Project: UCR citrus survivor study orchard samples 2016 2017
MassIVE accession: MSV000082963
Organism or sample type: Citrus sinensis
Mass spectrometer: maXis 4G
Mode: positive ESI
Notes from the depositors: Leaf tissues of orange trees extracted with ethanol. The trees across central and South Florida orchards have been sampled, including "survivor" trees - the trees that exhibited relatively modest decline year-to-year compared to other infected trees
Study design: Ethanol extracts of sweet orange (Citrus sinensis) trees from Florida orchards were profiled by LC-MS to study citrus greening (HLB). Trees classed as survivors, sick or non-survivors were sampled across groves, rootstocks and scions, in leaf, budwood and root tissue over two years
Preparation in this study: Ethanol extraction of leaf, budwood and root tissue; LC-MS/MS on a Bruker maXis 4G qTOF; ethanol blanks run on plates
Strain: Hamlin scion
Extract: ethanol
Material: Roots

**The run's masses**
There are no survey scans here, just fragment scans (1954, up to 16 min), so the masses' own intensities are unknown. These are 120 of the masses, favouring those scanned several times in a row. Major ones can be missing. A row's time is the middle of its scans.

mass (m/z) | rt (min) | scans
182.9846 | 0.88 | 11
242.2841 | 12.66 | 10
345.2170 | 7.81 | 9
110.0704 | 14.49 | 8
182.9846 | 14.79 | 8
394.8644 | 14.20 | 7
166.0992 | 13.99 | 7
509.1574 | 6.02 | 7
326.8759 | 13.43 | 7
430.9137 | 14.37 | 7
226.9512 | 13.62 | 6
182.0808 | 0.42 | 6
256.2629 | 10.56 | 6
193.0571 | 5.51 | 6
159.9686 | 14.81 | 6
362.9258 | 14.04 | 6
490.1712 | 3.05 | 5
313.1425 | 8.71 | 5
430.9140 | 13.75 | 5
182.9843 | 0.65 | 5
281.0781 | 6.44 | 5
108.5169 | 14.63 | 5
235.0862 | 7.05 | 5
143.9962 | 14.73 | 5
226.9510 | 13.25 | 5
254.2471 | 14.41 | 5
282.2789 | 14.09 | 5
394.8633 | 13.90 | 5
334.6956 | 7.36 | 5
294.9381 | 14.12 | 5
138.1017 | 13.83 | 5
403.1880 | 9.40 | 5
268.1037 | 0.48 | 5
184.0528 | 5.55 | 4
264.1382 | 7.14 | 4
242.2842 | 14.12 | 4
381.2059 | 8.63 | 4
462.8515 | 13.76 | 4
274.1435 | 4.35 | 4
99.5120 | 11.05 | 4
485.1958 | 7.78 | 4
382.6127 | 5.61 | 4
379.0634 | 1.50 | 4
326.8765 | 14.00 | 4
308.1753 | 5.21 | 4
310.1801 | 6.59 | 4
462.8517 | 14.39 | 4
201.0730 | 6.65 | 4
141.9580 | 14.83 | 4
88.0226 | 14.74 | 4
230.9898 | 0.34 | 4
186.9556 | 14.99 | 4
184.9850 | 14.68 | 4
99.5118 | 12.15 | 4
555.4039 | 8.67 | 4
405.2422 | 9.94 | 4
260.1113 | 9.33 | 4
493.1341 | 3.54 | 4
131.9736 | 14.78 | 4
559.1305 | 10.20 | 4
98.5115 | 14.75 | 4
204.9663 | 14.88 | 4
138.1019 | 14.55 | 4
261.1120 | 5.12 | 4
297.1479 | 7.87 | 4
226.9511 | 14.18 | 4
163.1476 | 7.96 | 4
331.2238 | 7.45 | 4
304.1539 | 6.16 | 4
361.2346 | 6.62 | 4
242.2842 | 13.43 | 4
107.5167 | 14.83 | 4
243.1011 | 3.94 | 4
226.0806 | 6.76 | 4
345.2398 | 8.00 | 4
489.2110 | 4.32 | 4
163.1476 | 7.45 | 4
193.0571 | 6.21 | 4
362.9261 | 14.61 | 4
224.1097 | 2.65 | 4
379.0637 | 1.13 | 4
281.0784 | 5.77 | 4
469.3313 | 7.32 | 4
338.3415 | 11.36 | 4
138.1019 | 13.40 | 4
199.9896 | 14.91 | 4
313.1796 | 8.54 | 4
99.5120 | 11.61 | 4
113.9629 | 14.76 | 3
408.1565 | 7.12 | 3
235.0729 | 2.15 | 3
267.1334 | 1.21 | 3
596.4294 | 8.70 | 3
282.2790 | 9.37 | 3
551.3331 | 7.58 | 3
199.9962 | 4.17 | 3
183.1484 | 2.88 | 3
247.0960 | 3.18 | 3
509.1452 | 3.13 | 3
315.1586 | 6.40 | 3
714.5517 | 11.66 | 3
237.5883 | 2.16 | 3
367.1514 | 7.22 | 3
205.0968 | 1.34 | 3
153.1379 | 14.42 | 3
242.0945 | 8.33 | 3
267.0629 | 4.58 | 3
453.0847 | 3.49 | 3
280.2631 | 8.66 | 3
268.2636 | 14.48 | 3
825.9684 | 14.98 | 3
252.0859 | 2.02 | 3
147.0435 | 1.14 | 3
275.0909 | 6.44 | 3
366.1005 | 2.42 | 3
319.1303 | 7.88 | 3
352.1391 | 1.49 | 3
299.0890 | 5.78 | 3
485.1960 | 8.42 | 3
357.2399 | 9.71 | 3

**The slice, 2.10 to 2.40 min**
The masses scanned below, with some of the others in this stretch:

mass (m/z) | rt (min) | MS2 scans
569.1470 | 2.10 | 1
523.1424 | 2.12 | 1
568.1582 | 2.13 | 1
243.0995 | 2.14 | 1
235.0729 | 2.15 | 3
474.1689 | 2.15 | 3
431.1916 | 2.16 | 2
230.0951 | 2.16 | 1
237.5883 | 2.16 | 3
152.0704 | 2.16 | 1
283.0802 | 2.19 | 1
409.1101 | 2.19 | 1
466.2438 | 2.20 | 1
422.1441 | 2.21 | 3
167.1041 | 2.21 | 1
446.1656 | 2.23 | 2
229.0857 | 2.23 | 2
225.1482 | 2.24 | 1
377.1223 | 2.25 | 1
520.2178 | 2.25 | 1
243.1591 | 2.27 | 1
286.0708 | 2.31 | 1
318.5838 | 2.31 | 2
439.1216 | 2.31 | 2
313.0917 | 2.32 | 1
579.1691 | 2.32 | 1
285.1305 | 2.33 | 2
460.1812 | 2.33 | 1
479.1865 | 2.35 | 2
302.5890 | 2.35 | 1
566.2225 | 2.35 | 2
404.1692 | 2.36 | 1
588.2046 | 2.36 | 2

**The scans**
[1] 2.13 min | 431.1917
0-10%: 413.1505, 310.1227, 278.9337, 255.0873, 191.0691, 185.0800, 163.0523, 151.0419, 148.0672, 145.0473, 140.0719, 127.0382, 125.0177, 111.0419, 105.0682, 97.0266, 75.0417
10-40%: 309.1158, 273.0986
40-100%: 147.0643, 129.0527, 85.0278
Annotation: [M+H]+ of C20H30O10; a weak lead is 2-Phenylethyl D-rutinoside, CC1OC(OCC2OC(OCCc3ccccc3)C(O)C(O)C2O)C(O)C(O)C1O or something close to it. Confidence 0.70. Class: Organooxygen compounds.
Peak assignments: m/z 309.1158 C12H21O9+; m/z 273.0986 C12H17O7+; m/z 255.0873 C12H15O6+; m/z 191.0691 C11H11O3+; m/z 185.0800 C9H13O4+; m/z 147.0643 C6H11O4+; m/z 127.0382 C6H7O3+; m/z 85.0278 C4H5O2+
Chance of each structure for C20H30O10 [M+H]+: 18% 2-Phenylethyl D-rutinoside, CC1OC(OCC2OC(OCCc3ccccc3)C(O)C(O)C2O)C(O)C(O)C1O; 82% not listed

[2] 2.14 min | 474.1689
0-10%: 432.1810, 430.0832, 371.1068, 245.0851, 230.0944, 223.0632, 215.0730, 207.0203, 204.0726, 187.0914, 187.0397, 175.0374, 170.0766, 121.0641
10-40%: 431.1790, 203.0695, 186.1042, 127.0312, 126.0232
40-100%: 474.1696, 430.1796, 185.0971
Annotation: Ranked ion formulas (unconfirmed): C23H28N3O6S+, score 0.14. Mass differences fit CO2 to 430.1796.

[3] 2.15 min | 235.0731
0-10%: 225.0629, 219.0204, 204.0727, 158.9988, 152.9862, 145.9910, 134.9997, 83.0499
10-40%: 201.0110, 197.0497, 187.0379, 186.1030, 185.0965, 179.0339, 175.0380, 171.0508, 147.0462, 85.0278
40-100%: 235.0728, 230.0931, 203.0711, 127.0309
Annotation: By mass alone: 83.0499 C5H7O+.

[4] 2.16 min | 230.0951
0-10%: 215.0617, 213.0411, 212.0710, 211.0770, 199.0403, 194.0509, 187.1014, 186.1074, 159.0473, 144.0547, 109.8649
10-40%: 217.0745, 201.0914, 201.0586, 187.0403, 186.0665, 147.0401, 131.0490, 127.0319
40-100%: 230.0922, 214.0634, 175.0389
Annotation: Composition C9H16N3O2S+; not identified further. Confidence 0.98. Class: Carboxylic acids and derivatives. This scan alone may not settle the call.
Peak assignments: m/z 214.0634 C8H12N3O2S+ loss of CH4; m/z 159.0473 C7H11O2S+ loss of C2H5N3; m/z 144.0547 C8H6N3+; m/z 127.0319 C5H7N2S+

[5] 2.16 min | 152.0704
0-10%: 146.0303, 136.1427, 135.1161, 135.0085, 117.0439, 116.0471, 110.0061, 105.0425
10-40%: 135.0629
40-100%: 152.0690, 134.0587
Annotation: Ion C8H10NO2+, likely [M+H]+ of C8H9NO2; structure open. This scan alone may not settle the call. Confidence 0.93.
Peak assignments: m/z 152.0690 C8H10NO2+ precursor; m/z 134.0587 C8H8NO+ loss of H2O
Chance of each structure for C8H9NO2 [M+H]+: 43% N-Methylanthranilic Acid, CNc1ccccc1C(=O)O; 4% 2-Amino-3-methylbenzoic acid, Cc1cccc(C(=O)O)c1N; 53% not listed

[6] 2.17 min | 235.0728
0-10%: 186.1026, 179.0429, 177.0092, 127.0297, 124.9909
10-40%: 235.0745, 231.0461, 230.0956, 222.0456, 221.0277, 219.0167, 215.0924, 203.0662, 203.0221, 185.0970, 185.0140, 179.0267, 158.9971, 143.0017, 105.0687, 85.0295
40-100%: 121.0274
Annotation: By mass alone: 85.0295 C4H5O2+.

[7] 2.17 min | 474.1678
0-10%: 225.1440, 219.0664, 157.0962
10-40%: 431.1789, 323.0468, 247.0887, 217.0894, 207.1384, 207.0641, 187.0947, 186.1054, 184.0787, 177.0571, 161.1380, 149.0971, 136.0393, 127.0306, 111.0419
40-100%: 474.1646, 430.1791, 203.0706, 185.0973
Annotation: Mass differences fit CO2 to 430.1791. By mass alone: 161.1380 C6H17N4O+.

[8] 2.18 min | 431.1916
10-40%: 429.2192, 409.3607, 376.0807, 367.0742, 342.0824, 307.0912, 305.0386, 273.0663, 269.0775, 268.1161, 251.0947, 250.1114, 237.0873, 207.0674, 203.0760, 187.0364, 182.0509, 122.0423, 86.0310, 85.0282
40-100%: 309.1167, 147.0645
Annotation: Tentative composition C20H31O10+. This scan alone may not settle the call. Some main peaks are unassigned, so the spectrum may be mixed.

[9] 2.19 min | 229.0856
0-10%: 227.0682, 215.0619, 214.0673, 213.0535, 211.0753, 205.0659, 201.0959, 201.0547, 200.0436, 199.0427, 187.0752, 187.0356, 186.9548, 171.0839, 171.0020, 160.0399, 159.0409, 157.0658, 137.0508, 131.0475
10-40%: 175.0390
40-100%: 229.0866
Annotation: Composition C14H13O3+; not identified further.

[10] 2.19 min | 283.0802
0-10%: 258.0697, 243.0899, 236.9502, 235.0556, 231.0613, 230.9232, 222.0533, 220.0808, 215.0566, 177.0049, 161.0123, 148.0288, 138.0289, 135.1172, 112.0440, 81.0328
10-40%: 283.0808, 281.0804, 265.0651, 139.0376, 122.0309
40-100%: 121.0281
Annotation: Tentative composition C13H15O7+. This scan alone may not settle the call. Confidence 0.82.
Peak assignments: m/z 283.0808 C13H15O7+ precursor; m/z 215.0566 C9H11O6+ loss of C4H4O; m/z 139.0376 C7H7O3+; m/z 121.0281 C7H5O2+; m/z 81.0328 C5H5O+

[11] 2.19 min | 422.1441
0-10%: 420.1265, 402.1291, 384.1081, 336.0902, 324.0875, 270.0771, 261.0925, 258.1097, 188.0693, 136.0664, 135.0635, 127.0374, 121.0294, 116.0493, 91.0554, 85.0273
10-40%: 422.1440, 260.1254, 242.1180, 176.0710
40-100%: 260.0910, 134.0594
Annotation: Tentative composition C20H24NO9+. This scan alone may not settle the call. Confidence 0.76.
Peak assignments: m/z 422.1440 C20H24NO9+ precursor; m/z 260.0910 C14H14NO4+; m/z 242.1180 C15H16NO2+; m/z 188.0693 C11H10NO2+; m/z 176.0710 C10H10NO2+; m/z 134.0594 C8H8NO+; m/z 116.0493 C8H6N+

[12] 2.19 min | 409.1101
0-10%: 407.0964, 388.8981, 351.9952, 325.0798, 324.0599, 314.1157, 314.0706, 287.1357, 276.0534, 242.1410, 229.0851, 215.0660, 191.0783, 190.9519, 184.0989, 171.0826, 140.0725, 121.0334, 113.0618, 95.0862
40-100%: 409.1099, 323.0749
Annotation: Tentative composition C17H22NaO10+. This scan alone may not settle the call. Confidence 0.82.
Peak assignments: m/z 409.1099 C17H22NaO10+ precursor; m/z 215.0660 C11H12NaO3+; m/z 95.0862 C7H11+

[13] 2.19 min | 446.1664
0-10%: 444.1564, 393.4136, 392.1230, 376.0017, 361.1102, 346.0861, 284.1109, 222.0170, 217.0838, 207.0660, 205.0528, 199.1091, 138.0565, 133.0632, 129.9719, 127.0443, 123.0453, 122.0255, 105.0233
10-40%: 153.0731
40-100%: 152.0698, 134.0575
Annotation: Ion C19H28NO11+, likely [M+H]+ of C19H27NO11; structure open. This scan alone may not settle the call. Confidence 0.91.
Peak assignments: m/z 361.1102 C15H21O10+ loss of C4H7NO; m/z 284.1109 C13H18NO6+; m/z 217.0838 C13H13O3+; m/z 207.0660 C11H11O4+; m/z 152.0698 C8H10NO2+; m/z 133.0632 C9H9O+; m/z 123.0453 C7H7O2+
Chance of each structure for C19H27NO11 [M+H]+: 6% Lucuminamide, NC(=O)C(OC1OC(COC2OCC(O)C(O)C2O)C(O)C(O)C1O)c1ccccc1; 4% CNc1ccccc1C(=O)OC1OC(COC2OCC(O)C(O)C2O)C(O)C(O)C1O (in silico); 3% CNc1ccccc1C(=O)OC1OC(COC2OCC(O)(CO)C2O)C(O)C(O)C1O (in silico); 87% not listed

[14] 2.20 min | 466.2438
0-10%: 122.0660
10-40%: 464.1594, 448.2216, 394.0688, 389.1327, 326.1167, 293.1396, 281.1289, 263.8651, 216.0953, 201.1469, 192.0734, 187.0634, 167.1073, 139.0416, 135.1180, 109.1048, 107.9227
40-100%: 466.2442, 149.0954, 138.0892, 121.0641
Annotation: Tentative composition C24H36NO8+. This scan alone may not settle the call.

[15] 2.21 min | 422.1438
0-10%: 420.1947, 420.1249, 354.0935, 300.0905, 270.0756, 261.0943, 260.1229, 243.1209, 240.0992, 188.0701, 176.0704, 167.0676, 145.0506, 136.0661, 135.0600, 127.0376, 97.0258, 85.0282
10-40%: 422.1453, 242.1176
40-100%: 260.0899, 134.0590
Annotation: Tentative composition C20H24NO9+. This scan alone may not settle the call. Confidence 0.78.
Peak assignments: m/z 422.1453 C20H24NO9+ precursor; m/z 260.0899 C14H14NO4+; m/z 242.1176 C15H16NO2+; m/z 188.0701 C11H10NO2+; m/z 176.0704 C10H10NO2+; m/z 134.0590 C8H8NO+; m/z 85.0282 C4H5O2+

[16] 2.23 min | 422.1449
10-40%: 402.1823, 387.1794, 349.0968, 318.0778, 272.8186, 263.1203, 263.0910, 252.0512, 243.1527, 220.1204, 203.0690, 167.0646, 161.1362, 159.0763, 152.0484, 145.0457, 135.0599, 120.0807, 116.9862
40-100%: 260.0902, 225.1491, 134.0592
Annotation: Tentative composition C20H24NO9+. This scan alone may not settle the call.

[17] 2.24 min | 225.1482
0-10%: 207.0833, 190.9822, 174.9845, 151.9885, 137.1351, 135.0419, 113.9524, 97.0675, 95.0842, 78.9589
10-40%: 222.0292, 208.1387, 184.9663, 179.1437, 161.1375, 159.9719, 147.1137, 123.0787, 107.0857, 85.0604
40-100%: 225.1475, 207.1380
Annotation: Composition C13H21O3+; not identified further.

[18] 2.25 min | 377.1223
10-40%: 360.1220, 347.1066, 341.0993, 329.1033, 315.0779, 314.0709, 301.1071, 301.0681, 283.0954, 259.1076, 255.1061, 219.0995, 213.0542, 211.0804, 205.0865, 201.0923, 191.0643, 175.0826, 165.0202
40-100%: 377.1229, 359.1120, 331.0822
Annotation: Tentative composition C19H21O8+. Confidence 0.75.
Peak assignments: m/z 377.1229 C19H21O8+ precursor; m/z 359.1120 C19H19O7+ loss of H2O; m/z 341.0993 C19H17O6+ loss of 2 H2O; m/z 331.0822 C17H15O7+ loss of C2H6O; m/z 329.1033 C18H17O6+ loss of CH4O2; m/z 301.1071 C17H17O5+ loss of C2H4O3; m/z 301.0681 C16H13O6+ loss of C3H8O2; m/z 283.0954 C17H15O4+ loss of C2H6O4; m/z 219.0995 C13H15O3+; m/z 213.0542 C13H9O3+; m/z 211.0804 C7H15O7+; m/z 205.0865 C12H13O3+; m/z 201.0923 C13H13O2+

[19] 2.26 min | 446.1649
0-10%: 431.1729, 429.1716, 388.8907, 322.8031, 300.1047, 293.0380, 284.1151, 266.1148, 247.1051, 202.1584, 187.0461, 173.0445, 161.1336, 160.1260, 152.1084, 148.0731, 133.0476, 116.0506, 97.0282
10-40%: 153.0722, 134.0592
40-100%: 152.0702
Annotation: Ion C19H28NO11+, likely [M+H]+ of C19H27NO11; structure open. Confidence 0.83.
Peak assignments: m/z 202.1584 C14H20N+; m/z 187.0461 C4H11O8+; m/z 173.0445 C7H9O5+; m/z 161.1336 C12H17+; m/z 152.0702 C8H10NO2+; m/z 134.0592 C8H8NO+; m/z 116.0506 C8H6N+; m/z 97.0282 C5H5O2+
Chance of each structure for C19H27NO11 [M+H]+: 11% Lucuminamide, NC(=O)C(OC1OC(COC2OCC(O)C(O)C2O)C(O)C(O)C1O)c1ccccc1; 4% CNc1ccccc1C(=O)OC1OC(COC2OCC(O)C(O)C2O)C(O)C(O)C1O (in silico); 3% CNc1ccccc1C(=O)OC1OCC(O)C(O)C1OC1OC(CO)C(O)C(O)C1O (in silico); 82% not listed

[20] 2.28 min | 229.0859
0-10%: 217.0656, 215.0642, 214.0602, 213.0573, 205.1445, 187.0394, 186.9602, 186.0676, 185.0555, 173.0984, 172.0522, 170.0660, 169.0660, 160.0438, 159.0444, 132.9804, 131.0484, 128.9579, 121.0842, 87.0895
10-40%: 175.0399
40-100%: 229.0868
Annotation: Composition C14H13O3+; not identified further.

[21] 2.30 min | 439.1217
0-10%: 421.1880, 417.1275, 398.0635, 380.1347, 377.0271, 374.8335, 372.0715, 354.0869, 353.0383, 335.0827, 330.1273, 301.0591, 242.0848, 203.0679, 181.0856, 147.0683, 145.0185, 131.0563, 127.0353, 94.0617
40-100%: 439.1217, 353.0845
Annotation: Ion C18H24NaO11+, likely [M+Na]+ of C18H24O11; structure open. Confidence 0.90. Class: Tannins. This scan alone may not settle the call.
Peak assignments: m/z 439.1217 C18H24NaO11+ precursor; m/z 203.0679 C10H12NaO3+; m/z 181.0856 C10H13O3+; m/z 127.0353 C4H8NaO3+
Chance of each structure for C18H24O11 [M+Na]+: 17% COc1cc(C(=O)OCC2OC(OC(C)(C)C(=O)O)C(O)C(O)C2O)ccc1O (in silico); 83% not listed

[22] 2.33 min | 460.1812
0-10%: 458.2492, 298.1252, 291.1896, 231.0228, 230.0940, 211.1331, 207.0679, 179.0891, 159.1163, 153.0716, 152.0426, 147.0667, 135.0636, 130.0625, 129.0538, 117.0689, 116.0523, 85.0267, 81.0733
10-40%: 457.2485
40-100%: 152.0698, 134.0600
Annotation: Ion C20H30NO11+, likely [M+H]+ of C20H29NO11; structure open. Confidence 0.94.
Peak assignments: m/z 159.1163 C12H15+; m/z 152.0698 C8H10NO2+; m/z 134.0600 C8H8NO+; m/z 117.0689 C9H9+

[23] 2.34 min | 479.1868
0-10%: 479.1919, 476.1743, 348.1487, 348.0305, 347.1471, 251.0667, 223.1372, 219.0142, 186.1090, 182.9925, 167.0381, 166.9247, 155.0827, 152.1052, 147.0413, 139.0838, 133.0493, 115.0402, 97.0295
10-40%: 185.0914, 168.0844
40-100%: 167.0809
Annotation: Tentative composition C22H32NaO10+. The call may need more than this one scan. Some main peaks are unassigned, so the spectrum may be mixed.

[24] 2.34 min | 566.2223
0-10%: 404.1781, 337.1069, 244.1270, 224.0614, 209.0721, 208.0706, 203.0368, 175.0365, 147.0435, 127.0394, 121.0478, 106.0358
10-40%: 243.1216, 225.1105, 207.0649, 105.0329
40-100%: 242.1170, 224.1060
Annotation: Composition C27H36NO12+; not identified further. Confidence 0.92.
Peak assignments: m/z 242.1170 C15H16NO2+; m/z 224.1060 C15H14NO+; m/z 207.0649 C11H11O4+; m/z 105.0329 C7H5O+

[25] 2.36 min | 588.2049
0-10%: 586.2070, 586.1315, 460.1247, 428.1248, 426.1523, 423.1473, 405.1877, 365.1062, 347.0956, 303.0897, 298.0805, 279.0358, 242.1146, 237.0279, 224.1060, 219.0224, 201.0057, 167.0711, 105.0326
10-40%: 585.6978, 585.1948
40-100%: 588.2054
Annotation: Composition C27H35NNaO12+; not identified further. This ion alone may not settle the call.

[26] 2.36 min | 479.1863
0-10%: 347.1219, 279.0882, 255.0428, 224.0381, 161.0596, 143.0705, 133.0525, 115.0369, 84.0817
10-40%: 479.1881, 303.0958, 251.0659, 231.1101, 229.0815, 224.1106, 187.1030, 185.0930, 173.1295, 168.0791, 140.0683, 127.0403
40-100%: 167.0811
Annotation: Tentative composition C22H32NaO10+. The call may need more than this one scan. Some main peaks are unassigned, so the spectrum may be mixed.

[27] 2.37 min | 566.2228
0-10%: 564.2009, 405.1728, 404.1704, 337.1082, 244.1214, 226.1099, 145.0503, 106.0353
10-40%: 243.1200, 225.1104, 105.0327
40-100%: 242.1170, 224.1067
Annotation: Ion C27H36NO12+, likely [M+H]+ of C27H35NO12; structure open. Confidence 0.90.
Peak assignments: m/z 404.1704 C21H26NO7+; m/z 242.1170 C15H16NO2+; m/z 224.1067 C15H14NO+; m/z 105.0327 C7H5O+

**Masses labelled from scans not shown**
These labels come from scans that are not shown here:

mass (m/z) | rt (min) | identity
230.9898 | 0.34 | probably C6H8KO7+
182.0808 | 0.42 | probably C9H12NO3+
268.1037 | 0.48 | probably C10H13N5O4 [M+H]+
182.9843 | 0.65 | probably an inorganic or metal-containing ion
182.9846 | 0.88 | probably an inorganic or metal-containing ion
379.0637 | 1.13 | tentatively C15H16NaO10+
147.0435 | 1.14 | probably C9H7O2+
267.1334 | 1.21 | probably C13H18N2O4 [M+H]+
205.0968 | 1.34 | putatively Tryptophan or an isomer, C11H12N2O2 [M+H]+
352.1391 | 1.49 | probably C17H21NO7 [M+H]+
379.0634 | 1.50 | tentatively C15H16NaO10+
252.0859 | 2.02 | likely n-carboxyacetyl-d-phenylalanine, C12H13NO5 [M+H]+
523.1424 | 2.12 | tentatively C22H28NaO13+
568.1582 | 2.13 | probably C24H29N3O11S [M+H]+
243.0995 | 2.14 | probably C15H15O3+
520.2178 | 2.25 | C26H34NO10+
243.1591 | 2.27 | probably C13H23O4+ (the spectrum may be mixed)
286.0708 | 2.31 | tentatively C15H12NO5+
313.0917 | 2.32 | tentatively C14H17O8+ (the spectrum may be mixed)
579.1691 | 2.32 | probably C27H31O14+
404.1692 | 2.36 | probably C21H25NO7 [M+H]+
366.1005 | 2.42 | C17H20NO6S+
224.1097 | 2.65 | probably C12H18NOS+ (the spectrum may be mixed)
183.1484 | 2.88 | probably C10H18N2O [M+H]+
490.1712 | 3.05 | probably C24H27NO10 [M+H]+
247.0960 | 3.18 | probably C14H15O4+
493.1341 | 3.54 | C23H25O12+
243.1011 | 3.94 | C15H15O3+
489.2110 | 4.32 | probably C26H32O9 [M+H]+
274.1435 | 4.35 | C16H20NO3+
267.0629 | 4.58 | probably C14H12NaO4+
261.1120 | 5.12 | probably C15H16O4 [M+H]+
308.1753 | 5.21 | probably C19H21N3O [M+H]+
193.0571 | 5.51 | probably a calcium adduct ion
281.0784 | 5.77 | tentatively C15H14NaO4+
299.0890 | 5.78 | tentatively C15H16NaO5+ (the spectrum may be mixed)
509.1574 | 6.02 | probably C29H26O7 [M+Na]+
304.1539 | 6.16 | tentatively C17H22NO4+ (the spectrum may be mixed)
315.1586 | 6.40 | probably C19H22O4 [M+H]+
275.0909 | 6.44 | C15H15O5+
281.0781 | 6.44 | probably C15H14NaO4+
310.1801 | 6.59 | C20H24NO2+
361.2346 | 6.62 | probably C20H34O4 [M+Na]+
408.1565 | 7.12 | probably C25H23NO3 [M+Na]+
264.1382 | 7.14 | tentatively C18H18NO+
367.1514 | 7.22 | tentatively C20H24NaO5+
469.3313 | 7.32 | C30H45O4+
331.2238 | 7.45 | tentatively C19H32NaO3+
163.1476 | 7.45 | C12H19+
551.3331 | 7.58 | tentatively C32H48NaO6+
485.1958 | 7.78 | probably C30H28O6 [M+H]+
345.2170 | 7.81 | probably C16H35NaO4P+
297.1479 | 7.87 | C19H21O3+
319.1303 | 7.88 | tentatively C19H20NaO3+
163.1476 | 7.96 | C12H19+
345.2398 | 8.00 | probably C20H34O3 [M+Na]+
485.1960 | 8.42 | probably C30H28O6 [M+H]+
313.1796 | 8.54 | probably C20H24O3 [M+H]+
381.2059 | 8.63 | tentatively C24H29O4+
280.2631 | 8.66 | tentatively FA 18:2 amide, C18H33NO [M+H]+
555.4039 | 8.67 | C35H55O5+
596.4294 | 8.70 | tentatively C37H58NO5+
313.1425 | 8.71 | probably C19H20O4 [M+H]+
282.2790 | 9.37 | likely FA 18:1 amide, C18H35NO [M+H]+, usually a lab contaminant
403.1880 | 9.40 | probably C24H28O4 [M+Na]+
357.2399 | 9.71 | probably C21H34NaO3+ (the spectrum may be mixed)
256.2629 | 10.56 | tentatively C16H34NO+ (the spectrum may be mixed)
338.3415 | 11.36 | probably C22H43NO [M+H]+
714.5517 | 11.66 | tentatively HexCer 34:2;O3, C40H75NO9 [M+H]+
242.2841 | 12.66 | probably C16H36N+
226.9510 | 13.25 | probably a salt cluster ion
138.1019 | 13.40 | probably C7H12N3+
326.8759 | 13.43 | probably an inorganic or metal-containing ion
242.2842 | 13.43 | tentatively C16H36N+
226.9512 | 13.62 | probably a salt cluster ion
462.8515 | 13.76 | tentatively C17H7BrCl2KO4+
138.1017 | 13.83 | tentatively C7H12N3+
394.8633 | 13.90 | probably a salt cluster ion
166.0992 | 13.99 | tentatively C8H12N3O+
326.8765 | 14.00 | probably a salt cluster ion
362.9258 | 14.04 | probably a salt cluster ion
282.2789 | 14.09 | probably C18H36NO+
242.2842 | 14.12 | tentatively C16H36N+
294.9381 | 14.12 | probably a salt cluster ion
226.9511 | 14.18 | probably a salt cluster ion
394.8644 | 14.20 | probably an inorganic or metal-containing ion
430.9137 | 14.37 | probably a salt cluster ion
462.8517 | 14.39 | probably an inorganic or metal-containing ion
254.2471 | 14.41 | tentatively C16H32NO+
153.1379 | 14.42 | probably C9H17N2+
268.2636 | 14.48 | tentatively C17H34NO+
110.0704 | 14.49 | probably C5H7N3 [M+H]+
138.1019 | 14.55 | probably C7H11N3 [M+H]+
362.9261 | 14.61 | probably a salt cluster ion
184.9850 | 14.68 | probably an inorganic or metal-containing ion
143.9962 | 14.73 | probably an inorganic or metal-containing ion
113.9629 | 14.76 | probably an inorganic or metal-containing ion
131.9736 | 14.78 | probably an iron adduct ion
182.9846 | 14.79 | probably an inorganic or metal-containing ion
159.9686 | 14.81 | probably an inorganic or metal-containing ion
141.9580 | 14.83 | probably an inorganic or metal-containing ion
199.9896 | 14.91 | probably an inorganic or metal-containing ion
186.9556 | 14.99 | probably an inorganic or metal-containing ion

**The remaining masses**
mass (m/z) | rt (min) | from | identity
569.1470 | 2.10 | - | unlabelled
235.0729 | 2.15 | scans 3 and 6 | unlabelled
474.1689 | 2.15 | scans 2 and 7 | unlabelled
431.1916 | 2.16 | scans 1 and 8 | tentatively 2-Phenylethyl D-rutinoside or an isomer, C20H30O10 [M+H]+
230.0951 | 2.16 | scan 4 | probably C9H16N3O2S+
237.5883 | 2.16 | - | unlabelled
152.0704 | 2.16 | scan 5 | probably C8H9NO2 [M+H]+
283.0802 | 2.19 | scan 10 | tentatively C13H15O7+
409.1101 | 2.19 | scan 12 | tentatively C17H22NaO10+
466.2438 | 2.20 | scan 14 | tentatively C24H36NO8+
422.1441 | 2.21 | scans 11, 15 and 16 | tentatively C20H24NO9+
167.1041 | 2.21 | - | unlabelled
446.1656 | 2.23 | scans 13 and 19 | probably C19H27NO11 [M+H]+
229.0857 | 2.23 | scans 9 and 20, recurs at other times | probably C14H13O3+ (perhaps background, or a peak's tail)
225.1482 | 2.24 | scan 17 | probably C13H21O3+
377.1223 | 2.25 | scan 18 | tentatively C19H21O8+
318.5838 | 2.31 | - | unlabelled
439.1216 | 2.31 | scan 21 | probably C18H24O11 [M+Na]+
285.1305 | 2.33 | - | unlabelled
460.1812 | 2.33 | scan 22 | probably C20H29NO11 [M+H]+
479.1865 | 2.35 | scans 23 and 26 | tentatively C22H32NaO10+ (the spectrum may be mixed)
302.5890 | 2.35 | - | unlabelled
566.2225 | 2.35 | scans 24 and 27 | probably C27H35NO12 [M+H]+
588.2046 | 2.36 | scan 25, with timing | probably [M+Na]+ of the molecule that gives 566.2225 (C27H35NO12)
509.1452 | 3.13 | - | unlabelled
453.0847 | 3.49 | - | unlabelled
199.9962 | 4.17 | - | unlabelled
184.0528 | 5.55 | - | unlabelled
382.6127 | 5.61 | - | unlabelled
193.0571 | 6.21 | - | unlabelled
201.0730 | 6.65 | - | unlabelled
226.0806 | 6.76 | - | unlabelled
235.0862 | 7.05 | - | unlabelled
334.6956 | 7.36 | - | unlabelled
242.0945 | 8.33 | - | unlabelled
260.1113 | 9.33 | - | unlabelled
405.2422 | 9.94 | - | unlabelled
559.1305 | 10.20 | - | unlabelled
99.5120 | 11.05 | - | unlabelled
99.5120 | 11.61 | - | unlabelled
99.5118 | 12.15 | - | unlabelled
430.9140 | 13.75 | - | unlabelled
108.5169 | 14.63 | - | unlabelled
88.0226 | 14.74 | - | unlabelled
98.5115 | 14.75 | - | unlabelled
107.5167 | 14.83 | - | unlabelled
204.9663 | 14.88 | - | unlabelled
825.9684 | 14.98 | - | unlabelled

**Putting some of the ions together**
- At 2.35 min, 2 masses probably come from one molecule, C27H35NO12: 566.2225 [M+H]+ and 588.2046 [M+Na]+.